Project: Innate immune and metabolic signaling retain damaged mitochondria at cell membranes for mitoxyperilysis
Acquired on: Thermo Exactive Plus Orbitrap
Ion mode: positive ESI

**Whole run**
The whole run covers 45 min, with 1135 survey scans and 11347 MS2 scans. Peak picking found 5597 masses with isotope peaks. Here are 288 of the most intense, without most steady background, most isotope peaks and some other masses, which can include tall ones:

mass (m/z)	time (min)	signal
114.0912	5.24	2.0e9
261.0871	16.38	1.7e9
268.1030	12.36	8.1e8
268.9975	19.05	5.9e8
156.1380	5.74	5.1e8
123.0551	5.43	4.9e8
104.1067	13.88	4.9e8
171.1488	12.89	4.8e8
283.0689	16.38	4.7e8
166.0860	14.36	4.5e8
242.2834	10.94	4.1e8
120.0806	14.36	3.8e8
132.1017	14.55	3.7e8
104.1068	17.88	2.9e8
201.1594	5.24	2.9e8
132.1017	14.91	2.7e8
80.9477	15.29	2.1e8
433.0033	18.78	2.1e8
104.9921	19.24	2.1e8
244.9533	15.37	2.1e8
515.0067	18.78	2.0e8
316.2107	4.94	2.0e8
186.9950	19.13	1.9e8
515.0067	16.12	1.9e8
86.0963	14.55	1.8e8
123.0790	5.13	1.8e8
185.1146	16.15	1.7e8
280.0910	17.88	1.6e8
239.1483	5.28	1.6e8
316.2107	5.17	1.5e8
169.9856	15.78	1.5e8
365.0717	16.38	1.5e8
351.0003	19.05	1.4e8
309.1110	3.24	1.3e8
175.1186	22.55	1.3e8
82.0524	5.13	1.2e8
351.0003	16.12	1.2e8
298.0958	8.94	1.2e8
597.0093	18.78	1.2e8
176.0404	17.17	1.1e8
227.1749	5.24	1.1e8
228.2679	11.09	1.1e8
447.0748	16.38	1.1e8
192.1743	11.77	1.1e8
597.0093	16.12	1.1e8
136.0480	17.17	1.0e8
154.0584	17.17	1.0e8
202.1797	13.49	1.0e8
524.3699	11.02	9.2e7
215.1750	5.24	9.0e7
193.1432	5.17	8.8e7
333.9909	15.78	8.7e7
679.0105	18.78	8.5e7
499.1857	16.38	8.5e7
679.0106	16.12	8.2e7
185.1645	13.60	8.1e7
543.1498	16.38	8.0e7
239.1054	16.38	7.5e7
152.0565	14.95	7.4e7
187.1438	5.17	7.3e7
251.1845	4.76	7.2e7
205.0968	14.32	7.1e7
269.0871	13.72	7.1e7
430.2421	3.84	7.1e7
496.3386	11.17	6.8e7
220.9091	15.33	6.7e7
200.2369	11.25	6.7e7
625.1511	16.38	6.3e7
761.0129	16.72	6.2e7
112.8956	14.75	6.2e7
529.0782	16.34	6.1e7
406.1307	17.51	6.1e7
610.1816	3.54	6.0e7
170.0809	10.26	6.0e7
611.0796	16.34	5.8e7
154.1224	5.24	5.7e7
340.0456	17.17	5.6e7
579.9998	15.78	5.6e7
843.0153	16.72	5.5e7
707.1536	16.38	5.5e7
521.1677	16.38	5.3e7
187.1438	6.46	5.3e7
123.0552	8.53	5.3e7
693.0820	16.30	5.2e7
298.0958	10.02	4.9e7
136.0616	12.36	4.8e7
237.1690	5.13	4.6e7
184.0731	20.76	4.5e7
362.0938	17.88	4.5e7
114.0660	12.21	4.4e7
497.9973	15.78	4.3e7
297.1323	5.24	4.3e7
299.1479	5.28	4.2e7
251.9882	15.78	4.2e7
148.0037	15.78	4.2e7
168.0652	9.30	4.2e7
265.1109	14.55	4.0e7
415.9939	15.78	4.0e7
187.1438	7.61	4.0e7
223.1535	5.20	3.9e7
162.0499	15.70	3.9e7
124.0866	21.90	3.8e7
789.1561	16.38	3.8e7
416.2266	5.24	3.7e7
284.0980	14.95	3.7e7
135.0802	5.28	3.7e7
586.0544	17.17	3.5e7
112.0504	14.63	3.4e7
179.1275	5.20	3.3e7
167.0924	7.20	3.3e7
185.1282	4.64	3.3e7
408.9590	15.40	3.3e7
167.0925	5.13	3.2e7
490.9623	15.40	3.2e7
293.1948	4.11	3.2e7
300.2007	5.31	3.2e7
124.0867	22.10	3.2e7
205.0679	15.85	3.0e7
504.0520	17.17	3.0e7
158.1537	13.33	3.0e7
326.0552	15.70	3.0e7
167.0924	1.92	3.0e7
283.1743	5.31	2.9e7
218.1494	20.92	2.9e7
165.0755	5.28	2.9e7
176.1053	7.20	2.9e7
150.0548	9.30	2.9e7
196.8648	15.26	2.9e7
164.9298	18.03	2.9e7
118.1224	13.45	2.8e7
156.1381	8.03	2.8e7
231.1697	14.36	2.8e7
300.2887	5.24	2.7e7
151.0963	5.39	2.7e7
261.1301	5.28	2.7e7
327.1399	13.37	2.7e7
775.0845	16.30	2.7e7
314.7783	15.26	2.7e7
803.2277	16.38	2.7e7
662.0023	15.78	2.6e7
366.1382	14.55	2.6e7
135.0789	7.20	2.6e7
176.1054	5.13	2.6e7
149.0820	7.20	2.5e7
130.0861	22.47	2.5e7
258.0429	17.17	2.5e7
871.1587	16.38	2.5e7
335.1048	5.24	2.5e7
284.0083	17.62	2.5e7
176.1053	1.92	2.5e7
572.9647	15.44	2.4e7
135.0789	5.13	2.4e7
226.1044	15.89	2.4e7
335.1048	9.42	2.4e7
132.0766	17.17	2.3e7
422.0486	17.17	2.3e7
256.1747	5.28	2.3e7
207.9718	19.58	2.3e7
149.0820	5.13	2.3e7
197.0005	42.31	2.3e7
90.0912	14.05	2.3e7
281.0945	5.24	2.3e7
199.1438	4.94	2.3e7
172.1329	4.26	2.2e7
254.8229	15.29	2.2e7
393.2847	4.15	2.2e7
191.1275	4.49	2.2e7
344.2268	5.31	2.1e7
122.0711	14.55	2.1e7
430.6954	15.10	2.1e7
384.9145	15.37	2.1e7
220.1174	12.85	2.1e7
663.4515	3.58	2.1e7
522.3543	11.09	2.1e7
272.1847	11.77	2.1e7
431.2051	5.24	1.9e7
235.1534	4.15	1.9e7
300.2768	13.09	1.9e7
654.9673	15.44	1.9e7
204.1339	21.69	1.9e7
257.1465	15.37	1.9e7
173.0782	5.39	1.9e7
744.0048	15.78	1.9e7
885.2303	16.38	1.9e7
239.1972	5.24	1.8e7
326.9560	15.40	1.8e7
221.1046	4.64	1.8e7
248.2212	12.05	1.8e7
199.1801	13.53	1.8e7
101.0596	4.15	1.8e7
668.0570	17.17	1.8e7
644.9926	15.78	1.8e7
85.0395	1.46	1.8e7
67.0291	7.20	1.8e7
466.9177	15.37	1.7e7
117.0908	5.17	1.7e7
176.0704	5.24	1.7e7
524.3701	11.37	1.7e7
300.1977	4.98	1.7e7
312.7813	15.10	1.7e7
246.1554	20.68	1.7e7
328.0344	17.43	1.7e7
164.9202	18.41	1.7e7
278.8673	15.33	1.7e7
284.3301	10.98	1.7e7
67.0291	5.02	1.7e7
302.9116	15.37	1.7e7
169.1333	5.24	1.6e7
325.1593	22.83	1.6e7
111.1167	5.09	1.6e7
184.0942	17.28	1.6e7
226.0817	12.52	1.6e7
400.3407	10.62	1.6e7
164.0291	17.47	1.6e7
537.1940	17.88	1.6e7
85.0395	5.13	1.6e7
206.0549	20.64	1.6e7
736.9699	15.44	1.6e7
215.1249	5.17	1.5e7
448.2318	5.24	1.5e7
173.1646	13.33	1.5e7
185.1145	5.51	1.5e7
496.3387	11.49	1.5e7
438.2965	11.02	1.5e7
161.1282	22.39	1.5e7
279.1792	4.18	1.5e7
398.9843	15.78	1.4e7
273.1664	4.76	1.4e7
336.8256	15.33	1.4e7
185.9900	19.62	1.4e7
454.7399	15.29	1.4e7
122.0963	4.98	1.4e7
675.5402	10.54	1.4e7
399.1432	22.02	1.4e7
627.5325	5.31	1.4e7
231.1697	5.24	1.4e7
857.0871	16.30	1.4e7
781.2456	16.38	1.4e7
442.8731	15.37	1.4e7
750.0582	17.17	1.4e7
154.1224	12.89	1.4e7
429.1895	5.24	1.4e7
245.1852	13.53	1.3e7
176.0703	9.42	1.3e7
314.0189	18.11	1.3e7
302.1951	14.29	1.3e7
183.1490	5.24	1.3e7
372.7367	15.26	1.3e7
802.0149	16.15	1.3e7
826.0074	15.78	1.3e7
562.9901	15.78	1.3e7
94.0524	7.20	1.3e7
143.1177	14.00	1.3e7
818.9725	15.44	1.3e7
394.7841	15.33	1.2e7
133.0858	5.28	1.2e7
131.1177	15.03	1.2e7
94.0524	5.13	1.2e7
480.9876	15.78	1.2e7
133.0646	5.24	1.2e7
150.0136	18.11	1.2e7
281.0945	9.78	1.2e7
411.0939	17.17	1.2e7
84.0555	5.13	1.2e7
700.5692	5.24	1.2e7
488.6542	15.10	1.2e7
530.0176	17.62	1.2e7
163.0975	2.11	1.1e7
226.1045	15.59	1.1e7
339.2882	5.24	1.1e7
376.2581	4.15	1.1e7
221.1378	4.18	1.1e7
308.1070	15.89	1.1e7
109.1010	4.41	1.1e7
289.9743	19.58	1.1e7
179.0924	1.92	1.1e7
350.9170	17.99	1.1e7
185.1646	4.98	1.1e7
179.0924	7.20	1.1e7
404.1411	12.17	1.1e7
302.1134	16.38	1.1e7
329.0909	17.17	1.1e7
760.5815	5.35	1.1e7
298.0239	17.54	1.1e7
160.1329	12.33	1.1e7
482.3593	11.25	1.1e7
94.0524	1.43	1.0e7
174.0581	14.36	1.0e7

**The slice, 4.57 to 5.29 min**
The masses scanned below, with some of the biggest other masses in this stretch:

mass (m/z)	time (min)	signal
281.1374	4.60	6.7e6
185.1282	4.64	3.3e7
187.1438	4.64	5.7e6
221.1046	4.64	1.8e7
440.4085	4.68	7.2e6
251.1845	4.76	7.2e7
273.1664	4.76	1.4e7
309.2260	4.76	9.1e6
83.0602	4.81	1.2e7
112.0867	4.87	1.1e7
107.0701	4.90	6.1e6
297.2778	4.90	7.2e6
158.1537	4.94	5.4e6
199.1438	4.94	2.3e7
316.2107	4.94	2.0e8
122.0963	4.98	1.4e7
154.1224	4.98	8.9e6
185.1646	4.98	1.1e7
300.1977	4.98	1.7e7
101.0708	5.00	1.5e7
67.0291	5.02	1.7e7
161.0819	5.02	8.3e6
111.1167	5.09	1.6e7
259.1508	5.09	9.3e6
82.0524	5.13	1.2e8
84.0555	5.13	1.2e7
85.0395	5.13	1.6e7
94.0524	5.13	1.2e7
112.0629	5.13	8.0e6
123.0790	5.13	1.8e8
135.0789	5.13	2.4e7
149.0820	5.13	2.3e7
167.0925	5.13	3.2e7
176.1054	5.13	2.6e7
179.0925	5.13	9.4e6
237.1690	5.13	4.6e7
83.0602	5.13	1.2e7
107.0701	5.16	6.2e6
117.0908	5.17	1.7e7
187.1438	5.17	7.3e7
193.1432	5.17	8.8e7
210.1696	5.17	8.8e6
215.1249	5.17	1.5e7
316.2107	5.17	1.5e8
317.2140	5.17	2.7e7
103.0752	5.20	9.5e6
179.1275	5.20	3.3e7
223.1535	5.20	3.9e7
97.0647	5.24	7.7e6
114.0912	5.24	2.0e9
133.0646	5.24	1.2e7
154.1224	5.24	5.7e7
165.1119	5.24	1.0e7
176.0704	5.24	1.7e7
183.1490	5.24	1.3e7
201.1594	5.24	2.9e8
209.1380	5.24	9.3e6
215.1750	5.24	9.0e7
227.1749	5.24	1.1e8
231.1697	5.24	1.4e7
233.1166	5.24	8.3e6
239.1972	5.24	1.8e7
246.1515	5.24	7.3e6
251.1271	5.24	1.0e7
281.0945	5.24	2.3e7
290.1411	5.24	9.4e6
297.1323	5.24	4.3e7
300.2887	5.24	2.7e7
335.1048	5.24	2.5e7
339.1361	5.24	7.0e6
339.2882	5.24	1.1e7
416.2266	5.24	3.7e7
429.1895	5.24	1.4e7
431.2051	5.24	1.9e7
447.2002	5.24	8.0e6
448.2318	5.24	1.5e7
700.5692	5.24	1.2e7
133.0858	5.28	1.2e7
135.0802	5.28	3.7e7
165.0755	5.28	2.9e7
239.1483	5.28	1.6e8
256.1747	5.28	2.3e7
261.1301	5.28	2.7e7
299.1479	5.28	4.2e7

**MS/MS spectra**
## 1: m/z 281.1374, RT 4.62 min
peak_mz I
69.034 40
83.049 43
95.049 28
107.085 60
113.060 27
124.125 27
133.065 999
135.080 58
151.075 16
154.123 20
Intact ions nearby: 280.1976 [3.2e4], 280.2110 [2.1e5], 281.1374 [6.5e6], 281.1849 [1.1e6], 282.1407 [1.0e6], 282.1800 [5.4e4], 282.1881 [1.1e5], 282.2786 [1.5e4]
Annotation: Composition C15H21O5+; not identified further. Confidence 0.99.
Peak formulas, by exact mass:
- m/z 69.034 C4H5O+
- m/z 83.049 C5H7O+ (loss of C10H14O4)
- m/z 107.085 C8H11+ (loss of C7H10O5)
- m/z 133.065 C9H9O+ (loss of C6H12O4)
- m/z 135.080 C9H11O+ (loss of C6H10O4)

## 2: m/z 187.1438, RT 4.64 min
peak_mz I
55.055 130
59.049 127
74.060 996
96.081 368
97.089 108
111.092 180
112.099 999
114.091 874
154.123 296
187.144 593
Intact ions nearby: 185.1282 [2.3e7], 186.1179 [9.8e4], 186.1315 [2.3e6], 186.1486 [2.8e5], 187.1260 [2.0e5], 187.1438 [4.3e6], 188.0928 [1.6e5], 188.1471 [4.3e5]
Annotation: Likely formula C9H18N2O2 ([M+H]+, ion C9H19N2O2+). Confidence 0.90.
Possible structures for C9H18N2O2 [M+H]+ (probability):
- CC1(C)CC(=NO)CC(C)(C)N1O (25%)
- 5-ethyl-3-hydroxy-2,2,4,4-tetramethyl-1-oxidoimidazol-1-ium, CCC1=[N+]([O-])C(C)(C)N(O)C1(C)C (11%)
- 3-hydroxy-2,2,4,4,6-pentamethyl-1-oxido-5H-pyrimidin-1-ium, CC1=[N+]([O-])C(C)(C)N(O)C(C)(C)C1 (7%)
- CC1=[N+]([O-])C(C)C(C)N(O)C1(C)C (5%)
- something else (52%)
Peak formulas, by exact mass:
- m/z 55.055 C4H7+ (loss of C5H12N2O2)
- m/z 59.049 C3H7O+ (loss of C6H12N2O)
- m/z 74.060 C3H8NO+ (loss of C6H11NO)
- m/z 96.081 C6H10N+ (loss of C3H9NO2)
- m/z 111.092 C6H11N2+ (loss of C3H8O2)
- m/z 114.091 C6H12NO+ (loss of C3H7NO)
- m/z 187.144 C9H19N2O2+ precursor

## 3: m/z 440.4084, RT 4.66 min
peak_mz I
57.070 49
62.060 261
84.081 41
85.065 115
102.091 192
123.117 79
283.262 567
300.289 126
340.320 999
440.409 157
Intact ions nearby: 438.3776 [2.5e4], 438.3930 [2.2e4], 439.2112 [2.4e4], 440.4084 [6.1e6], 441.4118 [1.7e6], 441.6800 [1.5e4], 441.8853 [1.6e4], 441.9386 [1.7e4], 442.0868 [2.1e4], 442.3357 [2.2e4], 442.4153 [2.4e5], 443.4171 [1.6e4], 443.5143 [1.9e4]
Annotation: Likely formula C27H53NO3 ([M+H]+, ion C27H54NO3+). Confidence 0.98.
Possible structures for C27H53NO3 [M+H]+ (probability):
- CCCCCCCCCCCCCCCC(=O)OCCN1C(C)(C)CC(O)CC1(C)C (in silico) (20%)
- something else (80%)
Peak formulas, by exact mass:
- m/z 57.070 C4H9+
- m/z 62.060 C2H8NO+
- m/z 84.081 C5H10N+
- m/z 85.065 C5H9O+
- m/z 102.091 C5H12NO+
- m/z 123.117 C9H15+
- m/z 283.262 C18H35O2+ (loss of C9H19NO)
- m/z 300.289 C18H38NO2+ (loss of C9H16O)
- m/z 340.320 C21H42NO2+ (loss of C6H12O)
- m/z 440.409 C27H54NO3+ precursor

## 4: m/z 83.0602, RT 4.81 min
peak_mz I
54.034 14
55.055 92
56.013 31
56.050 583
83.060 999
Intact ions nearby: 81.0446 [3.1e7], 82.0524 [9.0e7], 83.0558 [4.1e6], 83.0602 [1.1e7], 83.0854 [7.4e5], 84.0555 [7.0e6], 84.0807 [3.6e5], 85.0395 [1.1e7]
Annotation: Likely formula C4H6N2 ([M+H]+, ion C4H7N2+). Confidence 0.86.
Possible structures for C4H6N2 [M+H]+ (probability):
- Fomepizole, Cc1cn[nH]c1 (53%)
- 4-methylimidazole, Cc1cnc[nH]1 (7%)
- something else (40%)
Peak formulas, by exact mass:
- m/z 56.050 C3H6N+ (loss of HCN)
- m/z 83.060 C4H7N2+ precursor

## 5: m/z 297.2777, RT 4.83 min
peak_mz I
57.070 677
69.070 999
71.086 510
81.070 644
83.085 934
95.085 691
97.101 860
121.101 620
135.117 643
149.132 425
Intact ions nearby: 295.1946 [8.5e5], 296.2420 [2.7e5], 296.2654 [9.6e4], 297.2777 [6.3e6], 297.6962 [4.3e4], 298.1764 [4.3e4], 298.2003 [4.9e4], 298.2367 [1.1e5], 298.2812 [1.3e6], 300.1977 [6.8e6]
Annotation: A weak lead: FA 18:1 methyl ester, C19H36O2, [M+H]+. Confidence 0.65.
Peak formulas, by exact mass:
- m/z 57.070 C4H9+
- m/z 69.070 C5H9+
- m/z 71.086 C5H11+
- m/z 81.070 C6H9+
- m/z 83.085 C6H11+
- m/z 95.085 C7H11+
- m/z 97.101 C7H13+
- m/z 121.101 C9H13+
- m/z 135.117 C10H15+
- m/z 149.132 C11H17+

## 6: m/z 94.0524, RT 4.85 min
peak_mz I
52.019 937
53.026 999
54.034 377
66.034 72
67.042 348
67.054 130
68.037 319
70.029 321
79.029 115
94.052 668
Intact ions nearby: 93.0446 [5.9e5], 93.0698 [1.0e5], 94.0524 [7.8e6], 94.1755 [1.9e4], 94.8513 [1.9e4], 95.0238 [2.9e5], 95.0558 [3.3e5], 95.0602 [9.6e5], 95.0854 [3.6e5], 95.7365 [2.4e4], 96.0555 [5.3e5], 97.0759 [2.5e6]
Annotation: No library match. No confident formula. Neutral losses: HCN to 67.042. Fragments with one fitting formula: 79.029 C4H3N2+, 66.034 C4H4N+, 54.034 C3H4N+, 52.019 C3H2N+.

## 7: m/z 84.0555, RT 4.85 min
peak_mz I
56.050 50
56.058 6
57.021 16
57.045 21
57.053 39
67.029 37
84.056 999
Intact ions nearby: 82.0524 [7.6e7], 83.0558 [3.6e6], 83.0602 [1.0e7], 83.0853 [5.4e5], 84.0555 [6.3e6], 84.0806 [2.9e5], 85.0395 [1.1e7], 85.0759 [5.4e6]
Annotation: Likely formula C3H5N3 ([M+H]+, ion C3H6N3+).

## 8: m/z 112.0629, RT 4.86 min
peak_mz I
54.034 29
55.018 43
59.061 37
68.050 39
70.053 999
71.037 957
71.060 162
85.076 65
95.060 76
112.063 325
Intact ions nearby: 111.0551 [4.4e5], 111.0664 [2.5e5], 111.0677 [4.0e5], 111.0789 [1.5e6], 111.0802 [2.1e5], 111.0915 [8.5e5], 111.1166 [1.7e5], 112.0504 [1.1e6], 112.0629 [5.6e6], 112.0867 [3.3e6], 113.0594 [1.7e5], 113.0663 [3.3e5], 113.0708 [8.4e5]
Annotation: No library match. No confident formula. Neutral losses: C2H2O to 70.053. Fragments with one fitting formula: 95.060 C5H7N2+, 71.060 C3H7N2+.

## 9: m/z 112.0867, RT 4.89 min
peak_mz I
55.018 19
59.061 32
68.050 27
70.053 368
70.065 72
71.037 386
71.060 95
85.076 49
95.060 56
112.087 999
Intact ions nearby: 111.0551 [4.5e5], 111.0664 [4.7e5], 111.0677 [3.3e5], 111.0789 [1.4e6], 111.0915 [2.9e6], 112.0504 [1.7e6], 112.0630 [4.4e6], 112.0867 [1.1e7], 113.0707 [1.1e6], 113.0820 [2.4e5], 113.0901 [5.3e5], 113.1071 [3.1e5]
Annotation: Likely formula C5H9N3 ([M+H]+, ion C5H10N3+). Confidence 0.82.
Peak formulas, by exact mass:
- m/z 59.061 C2H7N2+ (loss of C3H3N)
- m/z 68.050 C4H6N+ (loss of CH4N2)
- m/z 70.065 C4H8N+ (loss of CH2N2)
- m/z 71.060 C3H7N2+ (loss of C2H3N)
- m/z 85.076 C4H9N2+ (loss of HCN)
- m/z 95.060 C5H7N2+ (loss of NH3)
- m/z 112.087 C5H10N3+ precursor

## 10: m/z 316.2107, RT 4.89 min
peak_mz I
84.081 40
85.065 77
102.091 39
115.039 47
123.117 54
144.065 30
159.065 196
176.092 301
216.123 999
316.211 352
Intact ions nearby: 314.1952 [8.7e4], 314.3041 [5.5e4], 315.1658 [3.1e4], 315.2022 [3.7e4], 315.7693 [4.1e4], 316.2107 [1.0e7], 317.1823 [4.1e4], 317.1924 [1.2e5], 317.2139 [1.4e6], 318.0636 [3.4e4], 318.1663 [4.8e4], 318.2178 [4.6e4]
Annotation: Tentatively COC(=O)CCC(=O)OCCN1C(C)(C)CC(O)CC1(C)C (C16H29NO5, [M+H]+). Confidence 0.66.
Possible structures for C16H29NO5 [M+H]+ (probability):
- COC(=O)CCC(=O)OCCN1C(C)(C)CC(O)CC1(C)C (66%)
- C=C(CC(=O)OC)OOCCN1C(C)(C)CC(O)CC1(C)C (6%)
- COC(=O)CCC(=O)OCCN1C(C)(C)CCC(O)C1(C)C (3%)
- something else (25%)
Peak formulas, by exact mass:
- m/z 85.065 C5H9O+
- m/z 115.039 C5H7O3+
- m/z 123.117 C9H15+ (loss of C7H15NO5)
- m/z 159.065 C7H11O4+ (loss of C9H19NO)
- m/z 176.092 C7H14NO4+ (loss of C9H16O)
- m/z 216.123 C10H18NO4+ (loss of C6H12O)
- m/z 316.211 C16H30NO5+ precursor

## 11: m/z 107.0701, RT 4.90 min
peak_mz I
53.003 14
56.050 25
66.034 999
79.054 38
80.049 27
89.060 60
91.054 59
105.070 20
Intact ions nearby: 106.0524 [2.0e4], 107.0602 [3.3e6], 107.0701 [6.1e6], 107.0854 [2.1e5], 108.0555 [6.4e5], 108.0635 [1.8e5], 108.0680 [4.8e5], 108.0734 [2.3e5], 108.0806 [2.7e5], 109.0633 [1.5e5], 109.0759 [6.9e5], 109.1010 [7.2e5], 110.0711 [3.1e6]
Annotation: Composition C4H11O3+; not identified further. Some main peaks are unassigned, so the spectrum may be mixed.

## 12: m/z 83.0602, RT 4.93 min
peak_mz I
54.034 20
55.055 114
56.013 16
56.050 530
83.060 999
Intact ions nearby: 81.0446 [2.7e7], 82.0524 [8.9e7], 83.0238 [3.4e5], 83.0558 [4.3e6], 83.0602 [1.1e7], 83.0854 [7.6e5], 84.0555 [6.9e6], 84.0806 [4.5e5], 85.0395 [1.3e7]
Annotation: Likely formula C4H6N2 ([M+H]+, ion C4H7N2+). Confidence 0.86.
Possible structures for C4H6N2 [M+H]+ (probability):
- Fomepizole, Cc1cn[nH]c1 (53%)
- 4-methylimidazole, Cc1cnc[nH]1 (7%)
- something else (40%)
Peak formulas, by exact mass:
- m/z 56.050 C3H6N+ (loss of HCN)
- m/z 83.060 C4H7N2+ precursor

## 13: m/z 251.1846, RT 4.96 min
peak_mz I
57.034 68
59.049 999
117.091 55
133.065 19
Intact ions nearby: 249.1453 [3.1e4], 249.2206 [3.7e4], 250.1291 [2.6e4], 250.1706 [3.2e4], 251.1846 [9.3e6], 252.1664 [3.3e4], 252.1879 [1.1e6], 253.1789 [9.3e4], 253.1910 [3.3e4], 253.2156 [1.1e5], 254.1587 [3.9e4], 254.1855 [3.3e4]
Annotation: Tentatively Tetrapropylene glycol, CC(O)COC(C)COC(C)COC(C)CO (C12H26O5, [M+H]+). Confidence 0.53.
Possible structures for C12H26O5 [M+H]+ (probability):
- Tetrapropylene glycol, CC(O)COC(C)COC(C)COC(C)CO (53%)
- CC(O)COCC(C)OC(C)COCC(C)O (7%)
- 1-[2-[2-(2-hydroxypropoxy)propoxy]propoxy]propan-2-ol, CC(O)COCC(C)OCC(C)OCC(C)O (6%)
- 3-[3-[3-(3-hydroxypropoxy)propoxy]propoxy]propan-1-ol, OCCCOCCCOCCCOCCCO (4%)
- something else (30%)
Peak formulas, by exact mass:
- m/z 57.034 C3H5O+
- m/z 59.049 C3H7O+ (loss of C9H20O4)
- m/z 117.091 C6H13O2+ (loss of C6H14O3)

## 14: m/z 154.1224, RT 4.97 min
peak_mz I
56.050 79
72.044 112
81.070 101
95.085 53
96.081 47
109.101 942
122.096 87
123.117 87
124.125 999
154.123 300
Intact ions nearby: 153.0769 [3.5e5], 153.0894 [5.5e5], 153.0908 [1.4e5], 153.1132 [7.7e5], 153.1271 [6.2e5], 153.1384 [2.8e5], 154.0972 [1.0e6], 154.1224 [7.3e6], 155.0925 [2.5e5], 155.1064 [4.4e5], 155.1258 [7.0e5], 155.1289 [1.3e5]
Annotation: Best ion formula, uncertain: C9H16NO+. Confidence 0.81.
Peak formulas, by exact mass:
- m/z 56.050 C3H6N+ (loss of C6H10O)
- m/z 72.044 C3H6NO+ (loss of C6H10)
- m/z 81.070 C6H9+ (loss of C3H7NO)
- m/z 95.085 C7H11+ (loss of C2H5NO)
- m/z 96.081 C6H10N+ (loss of C3H6O)
- m/z 109.101 C8H13+ (loss of CH3NO)
- m/z 122.096 C8H12N+ (loss of CH4O)
- m/z 154.123 C9H16NO+ precursor

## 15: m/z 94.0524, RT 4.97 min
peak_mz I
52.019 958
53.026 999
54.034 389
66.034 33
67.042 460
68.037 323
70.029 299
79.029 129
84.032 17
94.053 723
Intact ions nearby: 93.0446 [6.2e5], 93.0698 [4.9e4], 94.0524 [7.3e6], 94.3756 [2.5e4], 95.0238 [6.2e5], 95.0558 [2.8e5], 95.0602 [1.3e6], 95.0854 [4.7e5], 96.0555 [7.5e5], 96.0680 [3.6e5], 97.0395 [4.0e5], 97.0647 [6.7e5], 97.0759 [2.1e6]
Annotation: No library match. No confident formula. Neutral losses: HCN to 67.042. Fragments with one fitting formula: 79.029 C4H3N2+, 54.034 C3H4N+, 52.019 C3H2N+.

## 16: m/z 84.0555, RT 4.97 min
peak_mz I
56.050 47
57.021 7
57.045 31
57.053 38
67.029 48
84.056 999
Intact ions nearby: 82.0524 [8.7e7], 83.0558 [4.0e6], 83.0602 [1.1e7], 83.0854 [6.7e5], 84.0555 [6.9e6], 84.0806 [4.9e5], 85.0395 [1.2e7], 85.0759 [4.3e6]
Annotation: Likely formula C3H5N3 ([M+H]+, ion C3H6N3+).

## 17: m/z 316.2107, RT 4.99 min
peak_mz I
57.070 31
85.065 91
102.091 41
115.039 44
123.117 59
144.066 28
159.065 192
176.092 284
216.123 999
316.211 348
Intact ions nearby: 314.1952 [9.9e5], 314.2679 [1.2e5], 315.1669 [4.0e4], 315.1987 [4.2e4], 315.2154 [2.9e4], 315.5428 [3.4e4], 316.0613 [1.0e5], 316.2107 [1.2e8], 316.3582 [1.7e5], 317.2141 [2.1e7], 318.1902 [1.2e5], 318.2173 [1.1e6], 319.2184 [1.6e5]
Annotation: Tentatively COC(=O)CCC(=O)OCCN1C(C)(C)CC(O)CC1(C)C (C16H29NO5, [M+H]+). Confidence 0.66.
Possible structures for C16H29NO5 [M+H]+ (probability):
- COC(=O)CCC(=O)OCCN1C(C)(C)CC(O)CC1(C)C (66%)
- C=C(CC(=O)OC)OOCCN1C(C)(C)CC(O)CC1(C)C (6%)
- COC(=O)CCC(=O)OCCN1C(C)(C)CCC(O)C1(C)C (3%)
- something else (25%)
Peak formulas, by exact mass:
- m/z 85.065 C5H9O+
- m/z 102.091 C5H12NO+
- m/z 115.039 C5H7O3+
- m/z 123.117 C9H15+ (loss of C7H15NO5)
- m/z 159.065 C7H11O4+ (loss of C9H19NO)
- m/z 176.092 C7H14NO4+ (loss of C9H16O)
- m/z 216.123 C10H18NO4+ (loss of C6H12O)
- m/z 316.211 C16H30NO5+ precursor

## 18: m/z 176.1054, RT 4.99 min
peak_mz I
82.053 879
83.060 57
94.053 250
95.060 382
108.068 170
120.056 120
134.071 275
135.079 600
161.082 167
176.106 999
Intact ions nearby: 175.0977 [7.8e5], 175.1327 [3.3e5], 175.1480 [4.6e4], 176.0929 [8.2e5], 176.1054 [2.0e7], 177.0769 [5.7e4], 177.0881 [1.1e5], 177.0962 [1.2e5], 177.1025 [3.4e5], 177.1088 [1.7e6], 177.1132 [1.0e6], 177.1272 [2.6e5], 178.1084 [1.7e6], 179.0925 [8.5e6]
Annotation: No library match. No confident formula. Fragments with one fitting formula: 161.082 C8H9N4+, 134.071 C7H8N3+, 120.056 C6H6N3+.

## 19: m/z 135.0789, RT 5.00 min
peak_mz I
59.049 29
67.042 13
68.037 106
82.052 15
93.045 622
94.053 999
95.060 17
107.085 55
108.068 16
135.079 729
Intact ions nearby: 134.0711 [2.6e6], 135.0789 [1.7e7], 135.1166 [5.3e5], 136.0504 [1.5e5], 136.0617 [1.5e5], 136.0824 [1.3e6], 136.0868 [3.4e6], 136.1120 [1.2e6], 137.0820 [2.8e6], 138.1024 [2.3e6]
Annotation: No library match. No confident formula. Fragments with one fitting formula: 107.085 C8H11+, 93.045 C5H5N2+.

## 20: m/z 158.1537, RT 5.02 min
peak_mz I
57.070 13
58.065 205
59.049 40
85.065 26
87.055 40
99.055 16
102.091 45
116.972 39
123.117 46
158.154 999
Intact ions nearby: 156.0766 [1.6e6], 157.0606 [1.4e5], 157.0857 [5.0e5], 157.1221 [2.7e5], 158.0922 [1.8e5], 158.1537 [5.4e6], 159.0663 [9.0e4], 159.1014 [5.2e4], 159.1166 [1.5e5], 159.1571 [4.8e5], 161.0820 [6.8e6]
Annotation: Likely 2,2,6,6-Tetramethyl-4-piperidinol, CC1(C)CC(O)CC(C)(C)N1 (C9H19NO, [M+H]+). Confidence 0.73.
Possible structures for C9H19NO [M+H]+ (probability):
- 2,2,6,6-Tetramethyl-4-piperidinol, CC1(C)CC(O)CC(C)(C)N1 (73%)
- something else (27%)
Peak formulas, by exact mass:
- m/z 57.070 C4H9+ (loss of C5H11NO)
- m/z 58.065 C3H8N+ (loss of C6H12O)
- m/z 59.049 C3H7O+ (loss of C6H13N)
- m/z 85.065 C5H9O+ (loss of C4H11N)
- m/z 102.091 C5H12NO+ (loss of C4H8)
- m/z 123.117 C9H15+ (loss of H2O + NH3)
- m/z 158.154 C9H20NO+ precursor

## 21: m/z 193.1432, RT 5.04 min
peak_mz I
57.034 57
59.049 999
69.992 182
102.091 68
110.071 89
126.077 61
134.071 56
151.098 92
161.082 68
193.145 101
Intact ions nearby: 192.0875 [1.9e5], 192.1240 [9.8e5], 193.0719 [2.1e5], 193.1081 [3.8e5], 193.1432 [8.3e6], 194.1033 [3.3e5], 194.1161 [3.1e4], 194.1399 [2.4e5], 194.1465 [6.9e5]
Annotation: Best ion formula, uncertain: C9H21O4+. Confidence 0.52.
Possible structures for C9H20O4 [M+H]+ (probability):
- 2-[2-(2-hydroxypropoxy)propoxy]propan-1-ol, CC(O)COC(C)COC(C)CO (40%)
- something else (60%)
Peak formulas, by exact mass:
- m/z 57.034 C3H5O+
- m/z 59.049 C3H7O+ (loss of C6H14O3)
- m/z 193.145 C9H21O4+ precursor

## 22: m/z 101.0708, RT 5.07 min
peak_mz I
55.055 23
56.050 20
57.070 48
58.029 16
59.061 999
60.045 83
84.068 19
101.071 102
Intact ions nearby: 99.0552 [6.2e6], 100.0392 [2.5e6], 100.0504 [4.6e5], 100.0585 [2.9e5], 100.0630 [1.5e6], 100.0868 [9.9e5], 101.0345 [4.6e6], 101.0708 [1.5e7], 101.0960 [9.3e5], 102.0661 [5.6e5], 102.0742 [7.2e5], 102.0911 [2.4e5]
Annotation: Likely formula C4H8N2O ([M+H]+, ion C4H9N2O+). Confidence 0.81.
Possible structures for C4H8N2O [M+H]+ (probability):
- N-(1-aminoethylidene)acetamide, CC(=O)N=C(C)N (14%)
- N-(methyliminomethyl)acetamide, CN=CNC(C)=O (5%)
- something else (81%)
Peak formulas, by exact mass:
- m/z 59.061 C2H7N2+ (loss of C2H2O)
- m/z 60.045 C2H6NO+ (loss of C2H3N)
- m/z 101.071 C4H9N2O+ precursor

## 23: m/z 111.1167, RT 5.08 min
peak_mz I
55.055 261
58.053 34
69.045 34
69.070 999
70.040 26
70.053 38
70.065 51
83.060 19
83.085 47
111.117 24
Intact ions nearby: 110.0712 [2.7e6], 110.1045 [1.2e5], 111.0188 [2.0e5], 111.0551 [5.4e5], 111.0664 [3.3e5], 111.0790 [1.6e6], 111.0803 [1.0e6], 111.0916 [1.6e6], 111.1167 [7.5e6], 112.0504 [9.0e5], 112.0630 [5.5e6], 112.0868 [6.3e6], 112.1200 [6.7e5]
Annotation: Composition C8H15+; not identified further. Confidence 1.00.
Peak formulas, by exact mass:
- m/z 55.055 C4H7+ (loss of C4H8)
- m/z 69.070 C5H9+ (loss of C3H6)
- m/z 83.085 C6H11+ (loss of C2H4)
- m/z 111.117 C8H15+ precursor

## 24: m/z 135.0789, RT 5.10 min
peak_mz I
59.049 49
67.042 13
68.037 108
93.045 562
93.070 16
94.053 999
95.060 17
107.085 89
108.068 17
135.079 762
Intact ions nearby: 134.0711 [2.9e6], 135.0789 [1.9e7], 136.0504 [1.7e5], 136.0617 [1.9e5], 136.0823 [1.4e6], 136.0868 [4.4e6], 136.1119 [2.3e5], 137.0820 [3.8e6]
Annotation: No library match. No confident formula. Fragments with one fitting formula: 107.085 C8H11+, 93.045 C5H5N2+.

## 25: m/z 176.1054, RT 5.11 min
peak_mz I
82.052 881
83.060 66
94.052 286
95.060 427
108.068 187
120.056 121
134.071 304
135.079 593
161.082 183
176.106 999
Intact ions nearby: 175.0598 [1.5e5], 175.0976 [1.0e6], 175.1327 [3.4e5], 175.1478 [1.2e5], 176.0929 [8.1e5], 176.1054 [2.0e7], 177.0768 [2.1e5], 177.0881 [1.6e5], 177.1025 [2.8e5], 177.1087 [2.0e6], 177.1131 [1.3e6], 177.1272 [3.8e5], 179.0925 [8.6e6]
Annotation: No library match. No confident formula. Fragments with one fitting formula: 161.082 C8H9N4+, 134.071 C7H8N3+, 120.056 C6H6N3+.

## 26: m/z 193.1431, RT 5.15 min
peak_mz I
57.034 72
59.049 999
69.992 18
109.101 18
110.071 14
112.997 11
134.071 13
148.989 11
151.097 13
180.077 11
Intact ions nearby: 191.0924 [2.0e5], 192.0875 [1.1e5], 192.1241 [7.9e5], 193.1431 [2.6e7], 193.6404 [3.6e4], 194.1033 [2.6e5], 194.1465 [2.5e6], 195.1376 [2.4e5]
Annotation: Likely formula C9H20O4 ([M+H]+, ion C9H21O4+). Confidence 0.97.
Possible structures for C9H20O4 [M+H]+ (probability):
- 2-[2-(2-hydroxypropoxy)propoxy]propan-1-ol, CC(O)COC(C)COC(C)CO (19%)
- 1-[2-(2-hydroxypropoxy)propoxy]propan-2-ol, CC(O)COCC(C)OCC(C)O (10%)
- 3-[3-(3-hydroxypropoxy)propoxy]propan-1-ol, OCCCOCCCOCCCO (7%)
- something else (64%)
Peak formulas, by exact mass:
- m/z 57.034 C3H5O+
- m/z 59.049 C3H7O+ (loss of C6H14O3)

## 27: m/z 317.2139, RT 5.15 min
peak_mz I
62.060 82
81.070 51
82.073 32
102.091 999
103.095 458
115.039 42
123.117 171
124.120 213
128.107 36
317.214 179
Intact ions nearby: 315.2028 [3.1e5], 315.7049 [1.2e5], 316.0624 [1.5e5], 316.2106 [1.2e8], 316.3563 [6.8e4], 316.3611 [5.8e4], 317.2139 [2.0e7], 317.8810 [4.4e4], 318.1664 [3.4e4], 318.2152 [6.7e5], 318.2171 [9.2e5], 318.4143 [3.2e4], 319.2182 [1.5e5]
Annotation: Likely formula C16H29NO5 ([M+H]+, ion C16H30NO5+). What was isolated is the M+1 isotope of that ion. Confidence 0.84.

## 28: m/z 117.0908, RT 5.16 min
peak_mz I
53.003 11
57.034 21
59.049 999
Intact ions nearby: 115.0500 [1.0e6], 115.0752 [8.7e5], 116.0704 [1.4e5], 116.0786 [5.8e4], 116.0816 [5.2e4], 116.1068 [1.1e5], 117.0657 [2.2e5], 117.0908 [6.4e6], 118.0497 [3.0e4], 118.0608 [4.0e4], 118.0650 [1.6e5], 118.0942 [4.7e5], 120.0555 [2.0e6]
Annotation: Composition C6H13O2+; not identified further. Confidence 1.00.
Peak formulas, by exact mass:
- m/z 59.049 C3H7O+ (loss of C3H6O)

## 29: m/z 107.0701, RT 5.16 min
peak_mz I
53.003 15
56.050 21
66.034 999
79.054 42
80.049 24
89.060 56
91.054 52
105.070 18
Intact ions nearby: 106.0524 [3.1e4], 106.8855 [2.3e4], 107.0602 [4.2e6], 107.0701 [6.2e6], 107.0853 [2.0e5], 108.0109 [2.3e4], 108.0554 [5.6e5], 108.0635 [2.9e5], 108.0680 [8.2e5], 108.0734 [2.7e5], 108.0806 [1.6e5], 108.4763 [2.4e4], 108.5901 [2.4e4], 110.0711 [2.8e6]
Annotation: Composition C4H11O3+; not identified further. Some main peaks are unassigned, so the spectrum may be mixed.

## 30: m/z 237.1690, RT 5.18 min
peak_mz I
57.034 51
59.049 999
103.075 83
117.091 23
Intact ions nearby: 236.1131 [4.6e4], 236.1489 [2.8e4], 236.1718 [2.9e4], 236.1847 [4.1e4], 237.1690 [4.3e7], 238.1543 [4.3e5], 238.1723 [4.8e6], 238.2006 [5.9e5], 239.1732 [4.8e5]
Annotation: Likely formula C11H24O5 ([M+H]+, ion C11H25O5+). Confidence 0.99. Likely class: Organooxygen compounds.
Peak formulas, by exact mass:
- m/z 57.034 C3H5O+
- m/z 59.049 C3H7O+ (loss of C8H18O4)
- m/z 103.075 C5H11O2+ (loss of C6H14O3)

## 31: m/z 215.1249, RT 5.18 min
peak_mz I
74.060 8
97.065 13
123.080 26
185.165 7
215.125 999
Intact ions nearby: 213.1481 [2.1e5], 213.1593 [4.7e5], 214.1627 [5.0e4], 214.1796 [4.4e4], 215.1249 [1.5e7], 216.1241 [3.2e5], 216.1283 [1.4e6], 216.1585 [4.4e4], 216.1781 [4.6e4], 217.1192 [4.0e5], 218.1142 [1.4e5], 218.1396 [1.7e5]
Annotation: Appears at about the same time as scan 26, and the two masses fit one molecule, C9H20O4, as [M+H]+ there and [M+Na]+ here. So this ion is probably C9H20NaO4+.
Peak formulas, by exact mass:
- m/z 97.065 C6H9O+
- m/z 123.080 C8H11O+
- m/z 215.125 C9H20NaO4+ precursor

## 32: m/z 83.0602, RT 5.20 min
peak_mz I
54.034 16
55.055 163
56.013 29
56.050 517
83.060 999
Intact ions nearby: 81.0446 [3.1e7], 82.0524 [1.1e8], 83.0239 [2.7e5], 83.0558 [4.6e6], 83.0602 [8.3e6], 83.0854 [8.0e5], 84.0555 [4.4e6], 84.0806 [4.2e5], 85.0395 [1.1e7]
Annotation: Likely formula C4H6N2 ([M+H]+, ion C4H7N2+). Confidence 0.86. Likely class: Azoles.
Possible structures for C4H6N2 [M+H]+ (probability):
- Fomepizole, Cc1cn[nH]c1 (53%)
- 4-methylimidazole, Cc1cnc[nH]1 (7%)
- something else (40%)
Peak formulas, by exact mass:
- m/z 56.050 C3H6N+ (loss of HCN)
- m/z 83.060 C4H7N2+ precursor

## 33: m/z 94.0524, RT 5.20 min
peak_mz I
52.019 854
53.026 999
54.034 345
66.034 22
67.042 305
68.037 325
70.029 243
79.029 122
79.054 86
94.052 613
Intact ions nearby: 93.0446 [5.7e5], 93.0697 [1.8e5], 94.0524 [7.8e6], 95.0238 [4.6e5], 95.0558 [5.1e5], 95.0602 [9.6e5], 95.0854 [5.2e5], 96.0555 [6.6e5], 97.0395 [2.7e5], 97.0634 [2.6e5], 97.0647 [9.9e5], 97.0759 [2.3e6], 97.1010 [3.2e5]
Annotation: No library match. No confident formula. Neutral losses: HCN to 67.042. Fragments with one fitting formula: 79.029 C4H3N2+, 54.034 C3H4N+, 52.019 C3H2N+.

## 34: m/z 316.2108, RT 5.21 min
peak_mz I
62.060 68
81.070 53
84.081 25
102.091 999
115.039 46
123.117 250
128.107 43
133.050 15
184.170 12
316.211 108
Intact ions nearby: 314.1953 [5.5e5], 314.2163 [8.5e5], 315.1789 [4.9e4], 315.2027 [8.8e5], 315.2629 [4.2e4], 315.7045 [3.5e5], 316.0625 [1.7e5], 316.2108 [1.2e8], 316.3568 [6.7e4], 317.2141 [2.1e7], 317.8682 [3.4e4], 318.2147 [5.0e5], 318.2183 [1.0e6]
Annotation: Likely formula C16H29NO5 ([M+H]+, ion C16H30NO5+). Confidence 0.91. Likely class: Fatty Acyls.
Possible structures for C16H29NO5 [M+H]+ (probability):
- COC(=O)CCC(=O)OCCN1C(C)(C)CC(O)CC1(C)C (10%)
- CC1(C)CC(OC(=O)CCCC(=O)O)CC(C)(C)N1CCO (in silico) (3%)
- COC(=O)CCC(=O)OC1CC(C)(C)N(CCO)C(C)(C)C1 (in silico) (3%)
- something else (84%)
Peak formulas, by exact mass:
- m/z 62.060 C2H8NO+
- m/z 81.070 C6H9+
- m/z 102.091 C5H12NO+
- m/z 115.039 C5H7O3+
- m/z 123.117 C9H15+ (loss of C7H15NO5)
- m/z 128.107 C7H14NO+ (loss of C9H16O4)
- m/z 316.211 C16H30NO5+ precursor

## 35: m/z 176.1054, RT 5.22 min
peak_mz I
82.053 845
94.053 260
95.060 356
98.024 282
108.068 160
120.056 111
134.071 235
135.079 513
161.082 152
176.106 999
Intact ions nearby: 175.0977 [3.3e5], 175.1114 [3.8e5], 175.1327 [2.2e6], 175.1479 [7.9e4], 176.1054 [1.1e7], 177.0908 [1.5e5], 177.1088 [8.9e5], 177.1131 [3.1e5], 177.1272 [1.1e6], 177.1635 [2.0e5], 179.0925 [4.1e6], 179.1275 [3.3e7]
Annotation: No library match. No confident formula. Fragments with one fitting formula: 161.082 C8H9N4+, 134.071 C7H8N3+, 120.056 C6H6N3+.

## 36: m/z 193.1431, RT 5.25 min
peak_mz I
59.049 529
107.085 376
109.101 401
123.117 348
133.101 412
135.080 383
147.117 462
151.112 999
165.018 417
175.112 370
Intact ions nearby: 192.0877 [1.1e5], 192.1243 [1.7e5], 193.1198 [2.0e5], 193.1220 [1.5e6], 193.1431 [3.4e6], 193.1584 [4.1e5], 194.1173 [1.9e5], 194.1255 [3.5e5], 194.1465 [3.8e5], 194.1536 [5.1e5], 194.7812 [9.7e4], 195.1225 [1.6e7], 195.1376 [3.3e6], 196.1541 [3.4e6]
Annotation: Best ion formula, uncertain: C9H21O4+. A better scan would help confirm this.

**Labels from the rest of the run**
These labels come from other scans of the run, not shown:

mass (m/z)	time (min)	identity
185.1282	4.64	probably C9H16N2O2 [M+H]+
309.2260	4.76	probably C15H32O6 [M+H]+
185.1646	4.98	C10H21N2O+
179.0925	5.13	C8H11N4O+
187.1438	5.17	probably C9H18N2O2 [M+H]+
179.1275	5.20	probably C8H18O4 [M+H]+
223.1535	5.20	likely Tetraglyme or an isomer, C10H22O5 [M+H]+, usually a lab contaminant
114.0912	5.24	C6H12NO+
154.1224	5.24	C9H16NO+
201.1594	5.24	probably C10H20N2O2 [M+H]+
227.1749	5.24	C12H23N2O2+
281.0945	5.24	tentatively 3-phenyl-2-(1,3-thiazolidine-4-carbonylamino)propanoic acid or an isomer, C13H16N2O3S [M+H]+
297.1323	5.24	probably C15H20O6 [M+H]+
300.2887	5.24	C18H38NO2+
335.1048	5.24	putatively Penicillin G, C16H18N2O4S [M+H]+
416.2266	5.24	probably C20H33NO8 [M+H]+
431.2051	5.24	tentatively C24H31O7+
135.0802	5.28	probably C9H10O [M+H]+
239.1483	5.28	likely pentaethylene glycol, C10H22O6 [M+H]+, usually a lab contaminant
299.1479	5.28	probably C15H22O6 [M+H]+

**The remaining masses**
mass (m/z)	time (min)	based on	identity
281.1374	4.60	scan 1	C15H21O5+
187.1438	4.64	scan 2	probably C9H18N2O2 [M+H]+
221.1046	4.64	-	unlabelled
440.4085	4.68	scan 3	probably C27H53NO3 [M+H]+
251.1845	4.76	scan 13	tentatively Tetrapropylene glycol, C12H26O5 [M+H]+, usually a lab contaminant
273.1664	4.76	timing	probably [M+Na]+ of the molecule that gives 251.1845 (tentatively Tetrapropylene glycol), usually a lab contaminant
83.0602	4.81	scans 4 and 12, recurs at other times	probably C4H6N2 [M+H]+ (perhaps background, or a peak's tail)
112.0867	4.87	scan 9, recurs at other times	probably C5H9N3 [M+H]+ (perhaps background, or a peak's tail)
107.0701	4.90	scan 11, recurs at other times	probably C4H11O3+ (the spectrum may be mixed) (perhaps background, or a peak's tail)
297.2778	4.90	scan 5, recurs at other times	tentatively FA 18:1 methyl ester, C19H36O2 [M+H]+ (perhaps background, or a peak's tail)
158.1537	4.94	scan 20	likely 2,2,6,6-Tetramethyl-4-piperidinol, C9H19NO [M+H]+, usually a lab contaminant
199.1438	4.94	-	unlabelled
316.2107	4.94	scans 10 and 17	tentatively COC(=O)CCC(=O)OCCN1C(C)(C)CC(O)CC1(C)C, C16H29NO5 [M+H]+, usually a lab contaminant
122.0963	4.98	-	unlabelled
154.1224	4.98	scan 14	tentatively C9H16NO+
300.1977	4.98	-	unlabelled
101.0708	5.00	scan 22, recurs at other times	probably C4H8N2O [M+H]+ (perhaps background, or a peak's tail)
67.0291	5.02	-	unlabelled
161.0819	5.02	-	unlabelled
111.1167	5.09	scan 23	C8H15+
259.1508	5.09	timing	probably [M+Na]+ of the molecule that gives 237.1690 (C11H24O5)
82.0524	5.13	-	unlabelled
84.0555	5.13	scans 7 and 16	probably C3H5N3 [M+H]+
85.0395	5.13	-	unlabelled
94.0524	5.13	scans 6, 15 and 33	unlabelled
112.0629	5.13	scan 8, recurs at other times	unlabelled (perhaps background, or a peak's tail)
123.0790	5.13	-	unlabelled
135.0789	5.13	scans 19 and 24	unlabelled
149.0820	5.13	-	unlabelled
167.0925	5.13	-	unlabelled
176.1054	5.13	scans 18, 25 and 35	unlabelled
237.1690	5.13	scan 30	probably C11H24O5 [M+H]+
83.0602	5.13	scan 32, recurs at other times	probably C4H6N2 [M+H]+ (perhaps background, or a peak's tail)
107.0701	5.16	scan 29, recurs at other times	probably C4H11O3+ (the spectrum may be mixed) (perhaps background, or a peak's tail)
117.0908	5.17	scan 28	C6H13O2+
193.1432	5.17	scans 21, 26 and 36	probably C9H20O4 [M+H]+
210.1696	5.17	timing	probably [M+NH4]+ of the molecule that gives 193.1432 (C9H20O4)
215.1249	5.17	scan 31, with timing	probably [M+Na]+ of the molecule that gives 193.1432 (C9H20O4)
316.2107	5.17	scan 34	probably C16H29NO5 [M+H]+
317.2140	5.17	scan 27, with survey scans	probably an isotope peak of 316.2107
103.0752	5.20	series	likely a PEG-type polymer or detergent, one of a series 44.026 Da apart in neutral mass
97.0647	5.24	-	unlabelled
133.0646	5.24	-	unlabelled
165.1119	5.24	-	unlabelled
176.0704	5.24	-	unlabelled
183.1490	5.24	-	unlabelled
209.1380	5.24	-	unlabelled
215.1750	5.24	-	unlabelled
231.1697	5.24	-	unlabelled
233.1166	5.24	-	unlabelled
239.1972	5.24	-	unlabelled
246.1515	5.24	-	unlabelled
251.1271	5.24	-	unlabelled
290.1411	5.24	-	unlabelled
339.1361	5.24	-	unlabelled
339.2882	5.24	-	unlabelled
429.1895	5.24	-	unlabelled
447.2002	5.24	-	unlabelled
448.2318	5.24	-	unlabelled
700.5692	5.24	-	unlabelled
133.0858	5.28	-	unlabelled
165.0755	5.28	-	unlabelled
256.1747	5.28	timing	probably [M+NH4]+ of the molecule that gives 239.1483 (likely pentaethylene glycol), usually a lab contaminant
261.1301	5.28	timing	probably [M+Na]+ of the molecule that gives 239.1483 (likely pentaethylene glycol), usually a lab contaminant

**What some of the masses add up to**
- At 4.76 min, 2 masses probably come from one molecule, tentatively Tetrapropylene glycol (C12H26O5), usually a lab contaminant: 251.1845 [M+H]+ and 273.1664 [M+Na]+.
- At 5.13 min, 2 masses probably come from one molecule, C11H24O5: 237.1690 [M+H]+ and 259.1508 [M+Na]+.
- At 5.17 min, 3 masses probably come from one molecule, C9H20O4: 193.1432 [M+H]+, 215.1249 [M+Na]+ and 210.1696 [M+NH4]+.
- At 5.28 min, 3 masses probably come from one molecule, likely pentaethylene glycol (C10H22O6), usually a lab contaminant: 239.1483 [M+H]+, 261.1301 [M+Na]+ and 256.1747 [M+NH4]+.